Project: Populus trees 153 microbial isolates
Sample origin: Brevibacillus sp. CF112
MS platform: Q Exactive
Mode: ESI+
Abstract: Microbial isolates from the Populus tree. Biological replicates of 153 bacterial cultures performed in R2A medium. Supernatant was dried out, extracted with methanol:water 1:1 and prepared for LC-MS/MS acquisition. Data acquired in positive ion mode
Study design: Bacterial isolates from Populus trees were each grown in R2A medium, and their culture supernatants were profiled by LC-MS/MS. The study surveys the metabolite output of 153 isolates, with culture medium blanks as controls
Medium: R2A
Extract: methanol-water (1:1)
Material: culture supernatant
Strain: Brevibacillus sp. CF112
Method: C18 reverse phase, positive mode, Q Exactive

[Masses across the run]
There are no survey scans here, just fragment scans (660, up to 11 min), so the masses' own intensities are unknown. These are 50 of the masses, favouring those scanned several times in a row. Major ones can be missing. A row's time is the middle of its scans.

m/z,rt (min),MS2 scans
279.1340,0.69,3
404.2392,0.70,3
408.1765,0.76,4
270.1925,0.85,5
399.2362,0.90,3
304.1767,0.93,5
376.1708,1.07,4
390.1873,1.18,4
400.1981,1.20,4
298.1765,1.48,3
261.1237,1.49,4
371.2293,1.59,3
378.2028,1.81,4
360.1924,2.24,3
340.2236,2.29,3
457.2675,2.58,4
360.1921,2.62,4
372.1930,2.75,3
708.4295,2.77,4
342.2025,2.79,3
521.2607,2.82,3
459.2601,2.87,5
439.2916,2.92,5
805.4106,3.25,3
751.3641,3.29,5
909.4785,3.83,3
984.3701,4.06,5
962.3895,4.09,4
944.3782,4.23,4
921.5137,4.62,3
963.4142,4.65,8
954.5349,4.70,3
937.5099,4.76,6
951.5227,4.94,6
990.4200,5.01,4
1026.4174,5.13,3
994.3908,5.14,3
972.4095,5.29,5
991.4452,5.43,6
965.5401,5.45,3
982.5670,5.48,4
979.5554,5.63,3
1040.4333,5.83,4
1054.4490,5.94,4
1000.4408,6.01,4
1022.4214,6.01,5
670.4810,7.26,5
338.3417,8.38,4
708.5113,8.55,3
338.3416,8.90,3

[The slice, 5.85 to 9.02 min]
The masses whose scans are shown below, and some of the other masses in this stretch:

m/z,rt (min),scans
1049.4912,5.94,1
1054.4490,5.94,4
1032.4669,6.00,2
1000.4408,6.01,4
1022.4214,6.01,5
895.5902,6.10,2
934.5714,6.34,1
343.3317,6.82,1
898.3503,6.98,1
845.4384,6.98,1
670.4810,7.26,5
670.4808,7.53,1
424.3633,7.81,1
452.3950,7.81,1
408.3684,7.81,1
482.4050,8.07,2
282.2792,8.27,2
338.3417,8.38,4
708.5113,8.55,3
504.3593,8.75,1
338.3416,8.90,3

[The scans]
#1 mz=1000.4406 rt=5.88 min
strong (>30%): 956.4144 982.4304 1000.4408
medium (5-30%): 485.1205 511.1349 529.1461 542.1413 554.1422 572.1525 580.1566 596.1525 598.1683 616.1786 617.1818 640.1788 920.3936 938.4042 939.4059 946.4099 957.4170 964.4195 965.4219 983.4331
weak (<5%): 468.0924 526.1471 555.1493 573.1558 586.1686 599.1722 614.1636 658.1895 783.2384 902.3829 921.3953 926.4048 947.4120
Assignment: Losses from the precursor: H2O to 982.4304, 2 H2O to 964.4195.

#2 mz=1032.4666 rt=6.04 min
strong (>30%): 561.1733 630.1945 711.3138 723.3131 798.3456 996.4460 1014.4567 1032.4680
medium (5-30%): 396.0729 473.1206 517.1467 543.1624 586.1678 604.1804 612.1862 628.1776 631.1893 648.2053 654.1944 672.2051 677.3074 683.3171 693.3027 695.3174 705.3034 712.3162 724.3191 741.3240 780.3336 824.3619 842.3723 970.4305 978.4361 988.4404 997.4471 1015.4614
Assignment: Losses from the precursor: H2O to 1014.4567, 2 H2O to 996.4460, 3 H2O to 978.4361.

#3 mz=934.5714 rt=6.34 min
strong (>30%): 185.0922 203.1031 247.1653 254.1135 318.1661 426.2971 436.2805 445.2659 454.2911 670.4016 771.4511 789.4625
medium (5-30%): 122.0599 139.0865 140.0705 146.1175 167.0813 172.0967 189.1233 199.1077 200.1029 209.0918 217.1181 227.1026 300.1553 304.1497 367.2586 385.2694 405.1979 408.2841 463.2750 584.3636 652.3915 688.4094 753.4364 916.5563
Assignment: Low-mass fragments fit 172.0967 C8H14NO3+, 146.1175 C7H16NO2+, 140.0705 C7H10NO2+, 139.0865 C7H11N2O+, 122.0599 C7H8NO+.

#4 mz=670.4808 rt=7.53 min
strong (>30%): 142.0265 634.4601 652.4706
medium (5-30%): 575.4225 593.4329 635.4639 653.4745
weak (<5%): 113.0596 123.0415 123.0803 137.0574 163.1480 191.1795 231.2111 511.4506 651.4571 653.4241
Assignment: Losses from the precursor: H2O to 652.4706, 2 H2O to 634.4601. Candidate ion formulas, none certain: C35H70NNaO7P+ 0.22; C39H64N3O6+ 0.17.

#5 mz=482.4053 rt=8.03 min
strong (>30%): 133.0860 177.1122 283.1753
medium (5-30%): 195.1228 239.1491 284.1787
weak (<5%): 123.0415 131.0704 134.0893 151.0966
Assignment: C25H56NO7+; most likely C25H52O7 as [M+NH4]+. No structure assigned. Class: Organooxygen compounds.
Annotated peaks: 195.1228 C8H19O5+; 239.1491 C10H23O6+; 283.1753 C12H27O7+
Candidates for C25H52O7 [M+NH4]+, with the chance of each: CCCCCCCCCCCCCOCCOCCOCCOCCOCCOCCO: 0.24; CCCCCCCCCCCC(C)OCCOCCOCCOCCOCCOCCO (in silico): 0.08; not listed: 0.68

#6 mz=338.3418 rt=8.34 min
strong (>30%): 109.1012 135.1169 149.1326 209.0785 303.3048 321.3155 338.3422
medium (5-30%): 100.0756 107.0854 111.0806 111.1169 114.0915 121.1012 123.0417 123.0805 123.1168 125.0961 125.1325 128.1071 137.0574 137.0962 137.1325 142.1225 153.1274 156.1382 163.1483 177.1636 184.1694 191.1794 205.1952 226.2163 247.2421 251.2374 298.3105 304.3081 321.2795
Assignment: [M+H]+ of C22H43NO. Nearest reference: FA 22:1 amide; the fit is partial. (fatty acid amide).
Annotated peaks: 100.0756 C5H10NO+; 107.0854 C8H11+; 109.1012 C8H13+; 111.1169 C8H15+; 114.0915 C6H12NO+; 121.1012 C9H13+; 123.1168 C9H15+; 125.0961 C8H13O+; 128.1071 C7H14NO+; 135.1169 C10H15+; 137.1325 C10H17+; 142.1225 C8H16NO+; 149.1326 C11H17+; 153.1274 C10H17O+; 156.1382 C9H18NO+; 163.1483 C12H19+; 177.1636 C13H21+; 184.1694 C11H22NO+; 303.3048 C22H39+; 321.3155 C22H41O+; 338.3422 C22H44NO+ (precursor)

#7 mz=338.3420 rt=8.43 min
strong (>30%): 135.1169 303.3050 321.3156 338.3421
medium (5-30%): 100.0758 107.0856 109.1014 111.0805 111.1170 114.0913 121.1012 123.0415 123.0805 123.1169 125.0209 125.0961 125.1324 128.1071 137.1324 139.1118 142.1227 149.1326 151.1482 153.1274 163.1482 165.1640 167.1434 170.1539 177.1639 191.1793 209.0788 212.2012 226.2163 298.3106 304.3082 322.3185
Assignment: C22H43NO, [M+H]+: FA 22:1 amide or an isomer (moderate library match). Compound class: fatty acid amide.
Annotated peaks: 109.1014 C8H13+; 111.1170 C8H15+; 114.0913 C6H12NO+; 121.1012 C9H13+; 123.1169 C9H15+; 125.1324 C9H17+; 128.1071 C7H14NO+; 135.1169 C10H15+; 137.1324 C10H17+; 139.1118 C9H15O+; 142.1227 C8H16NO+; 149.1326 C11H17+; 151.1482 C11H19+; 153.1274 C10H17O+; 163.1482 C12H19+; 165.1640 C12H21+; 167.1434 C11H19O+; 170.1539 C10H20NO+; 177.1639 C13H21+; 212.2012 C13H26NO+; 226.2163 C14H28NO+; 303.3050 C22H39+; 321.3156 C22H41O+; 338.3421 C22H44NO+ (precursor)

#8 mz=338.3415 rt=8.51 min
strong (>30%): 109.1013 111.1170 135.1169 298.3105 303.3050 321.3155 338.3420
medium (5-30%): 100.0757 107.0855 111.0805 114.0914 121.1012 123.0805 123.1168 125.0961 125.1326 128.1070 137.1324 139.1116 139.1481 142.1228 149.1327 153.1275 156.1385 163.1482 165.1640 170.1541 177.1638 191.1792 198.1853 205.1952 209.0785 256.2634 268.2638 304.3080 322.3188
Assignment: [M+H]+ of C22H43NO. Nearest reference: FA 22:1 amide; the fit is partial. Class: fatty acid amide.
Annotated peaks: 109.1013 C8H13+; 111.1170 C8H15+; 114.0914 C6H12NO+; 121.1012 C9H13+; 123.1168 C9H15+; 125.1326 C9H17+; 128.1070 C7H14NO+; 135.1169 C10H15+; 137.1324 C10H17+; 139.1116 C9H15O+; 142.1228 C8H16NO+; 149.1327 C11H17+; 153.1275 C10H17O+; 156.1385 C9H18NO+; 163.1482 C12H19+; 165.1640 C12H21+; 170.1541 C10H20NO+; 177.1638 C13H21+; 198.1853 C12H24NO+; 268.2638 C17H34NO+; 303.3050 C22H39+; 321.3155 C22H41O+; 338.3420 C22H44NO+ (precursor)

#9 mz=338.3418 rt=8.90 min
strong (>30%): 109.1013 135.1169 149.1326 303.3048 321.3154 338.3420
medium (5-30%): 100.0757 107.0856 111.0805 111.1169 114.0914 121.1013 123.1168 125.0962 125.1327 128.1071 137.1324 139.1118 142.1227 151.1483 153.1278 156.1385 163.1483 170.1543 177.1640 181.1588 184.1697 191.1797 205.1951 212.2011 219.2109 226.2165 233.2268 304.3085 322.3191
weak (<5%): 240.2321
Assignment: C22H44NO+; most likely C22H43NO as [M+H]+. No structure assigned. Class: Fatty Acyls.
Annotated peaks: 100.0757 C5H10NO+; 107.0856 C8H11+; 109.1013 C8H13+; 111.0805 C7H11O+; 111.1169 C8H15+; 114.0914 C6H12NO+; 121.1013 C9H13+; 123.1168 C9H15+; 125.0962 C8H13O+; 125.1327 C9H17+; 128.1071 C7H14NO+; 135.1169 C10H15+; 137.1324 C10H17+; 139.1118 C9H15O+; 142.1227 C8H16NO+; 149.1326 C11H17+; 151.1483 C11H19+; 153.1278 C10H17O+; 156.1385 C9H18NO+; 163.1483 C12H19+; 170.1543 C10H20NO+; 177.1640 C13H21+; 181.1588 C12H21O+; 184.1697 C11H22NO+; 212.2011 C13H26NO+; 226.2165 C14H28NO+; 240.2321 C15H30NO+; 303.3048 C22H39+; 321.3154 C22H41O+; 338.3420 C22H44NO+ (precursor)

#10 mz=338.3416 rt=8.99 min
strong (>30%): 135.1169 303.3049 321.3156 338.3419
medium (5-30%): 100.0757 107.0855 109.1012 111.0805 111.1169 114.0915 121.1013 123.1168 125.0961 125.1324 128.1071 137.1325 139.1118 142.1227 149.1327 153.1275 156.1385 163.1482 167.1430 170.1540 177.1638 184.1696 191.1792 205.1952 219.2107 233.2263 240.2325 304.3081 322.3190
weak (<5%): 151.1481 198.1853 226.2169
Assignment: [M+H]+ of FA 22:1 amide, C22H43NO; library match, given at the level the spectrum supports. (fatty acid amide).
Annotated peaks: 109.1012 C8H13+; 111.1169 C8H15+; 114.0915 C6H12NO+; 121.1013 C9H13+; 123.1168 C9H15+; 125.1324 C9H17+; 128.1071 C7H14NO+; 135.1169 C10H15+; 137.1325 C10H17+; 139.1118 C9H15O+; 142.1227 C8H16NO+; 149.1327 C11H17+; 151.1481 C11H19+; 153.1275 C10H17O+; 156.1385 C9H18NO+; 163.1482 C12H19+; 167.1430 C11H19O+; 170.1540 C10H20NO+; 177.1638 C13H21+; 184.1696 C11H22NO+; 198.1853 C12H24NO+; 226.2169 C14H28NO+; 240.2325 C15H30NO+; 303.3049 C22H39+; 321.3156 C22H41O+; 338.3419 C22H44NO+ (precursor)

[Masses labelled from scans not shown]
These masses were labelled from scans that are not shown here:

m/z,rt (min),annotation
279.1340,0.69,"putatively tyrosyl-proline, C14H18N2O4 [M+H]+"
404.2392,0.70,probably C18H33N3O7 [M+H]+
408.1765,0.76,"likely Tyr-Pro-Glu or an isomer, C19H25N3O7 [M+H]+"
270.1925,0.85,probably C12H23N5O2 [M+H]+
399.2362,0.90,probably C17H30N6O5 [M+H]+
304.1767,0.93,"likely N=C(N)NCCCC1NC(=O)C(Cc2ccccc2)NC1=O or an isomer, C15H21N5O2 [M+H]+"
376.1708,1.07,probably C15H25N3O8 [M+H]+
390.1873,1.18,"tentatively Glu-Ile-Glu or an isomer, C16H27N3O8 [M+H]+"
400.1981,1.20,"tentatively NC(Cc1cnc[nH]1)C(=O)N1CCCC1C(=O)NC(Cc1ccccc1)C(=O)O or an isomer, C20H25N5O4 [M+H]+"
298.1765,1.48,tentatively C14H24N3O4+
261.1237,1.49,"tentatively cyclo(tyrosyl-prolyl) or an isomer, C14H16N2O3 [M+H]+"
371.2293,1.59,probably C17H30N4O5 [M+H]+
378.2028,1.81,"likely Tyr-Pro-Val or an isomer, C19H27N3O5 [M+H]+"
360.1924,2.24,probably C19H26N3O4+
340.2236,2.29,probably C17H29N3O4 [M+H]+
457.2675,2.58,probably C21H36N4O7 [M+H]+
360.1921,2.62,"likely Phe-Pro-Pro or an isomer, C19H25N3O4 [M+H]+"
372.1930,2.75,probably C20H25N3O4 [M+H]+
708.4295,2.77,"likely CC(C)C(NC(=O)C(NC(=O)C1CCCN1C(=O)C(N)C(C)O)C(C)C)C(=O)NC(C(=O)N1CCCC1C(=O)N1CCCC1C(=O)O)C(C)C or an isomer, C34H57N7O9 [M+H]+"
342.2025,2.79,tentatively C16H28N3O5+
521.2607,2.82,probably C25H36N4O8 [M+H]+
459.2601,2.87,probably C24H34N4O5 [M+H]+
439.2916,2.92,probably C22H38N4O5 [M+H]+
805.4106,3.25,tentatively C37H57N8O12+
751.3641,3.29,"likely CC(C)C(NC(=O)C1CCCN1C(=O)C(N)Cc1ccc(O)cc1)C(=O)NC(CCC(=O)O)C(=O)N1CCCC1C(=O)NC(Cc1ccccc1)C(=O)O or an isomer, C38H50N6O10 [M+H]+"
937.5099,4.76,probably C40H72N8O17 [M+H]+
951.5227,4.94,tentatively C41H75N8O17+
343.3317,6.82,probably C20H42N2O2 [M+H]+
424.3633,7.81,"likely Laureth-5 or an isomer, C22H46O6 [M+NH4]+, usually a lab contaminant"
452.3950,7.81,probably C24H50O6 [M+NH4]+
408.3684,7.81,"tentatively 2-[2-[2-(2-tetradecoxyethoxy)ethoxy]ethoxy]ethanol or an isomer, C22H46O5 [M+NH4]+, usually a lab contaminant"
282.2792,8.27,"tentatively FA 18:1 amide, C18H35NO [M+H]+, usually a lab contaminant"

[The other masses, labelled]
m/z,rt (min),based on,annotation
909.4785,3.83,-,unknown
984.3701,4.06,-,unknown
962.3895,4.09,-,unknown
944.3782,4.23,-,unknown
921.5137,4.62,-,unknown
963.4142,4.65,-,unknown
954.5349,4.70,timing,probably [M+NH4]+ of the molecule that gives 937.5099 (C40H72N8O17)
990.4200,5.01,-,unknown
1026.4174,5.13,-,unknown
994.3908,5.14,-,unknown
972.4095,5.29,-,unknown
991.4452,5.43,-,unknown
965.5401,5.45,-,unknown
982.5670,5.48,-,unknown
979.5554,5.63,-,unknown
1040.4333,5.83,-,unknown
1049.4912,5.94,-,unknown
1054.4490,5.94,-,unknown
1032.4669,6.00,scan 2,unknown
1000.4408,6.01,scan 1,unknown
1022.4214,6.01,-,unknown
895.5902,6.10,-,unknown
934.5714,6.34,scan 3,unknown
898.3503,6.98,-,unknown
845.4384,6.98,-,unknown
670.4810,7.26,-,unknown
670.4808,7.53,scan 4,unknown
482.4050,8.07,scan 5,"probably C25H52O7 [M+NH4]+, in a PEG-type series, so probably a contaminant"
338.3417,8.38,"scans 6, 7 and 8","tentatively FA 22:1 amide or an isomer, C22H43NO [M+H]+, usually a lab contaminant"
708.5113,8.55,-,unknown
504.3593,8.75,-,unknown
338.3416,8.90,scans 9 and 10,"putatively FA 22:1 amide, C22H43NO [M+H]+, usually a lab contaminant"

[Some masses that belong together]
- At 4.76 min, 2 masses probably come from one molecule, C40H72N8O17: 937.5099 [M+H]+ and 954.5349 [M+NH4]+.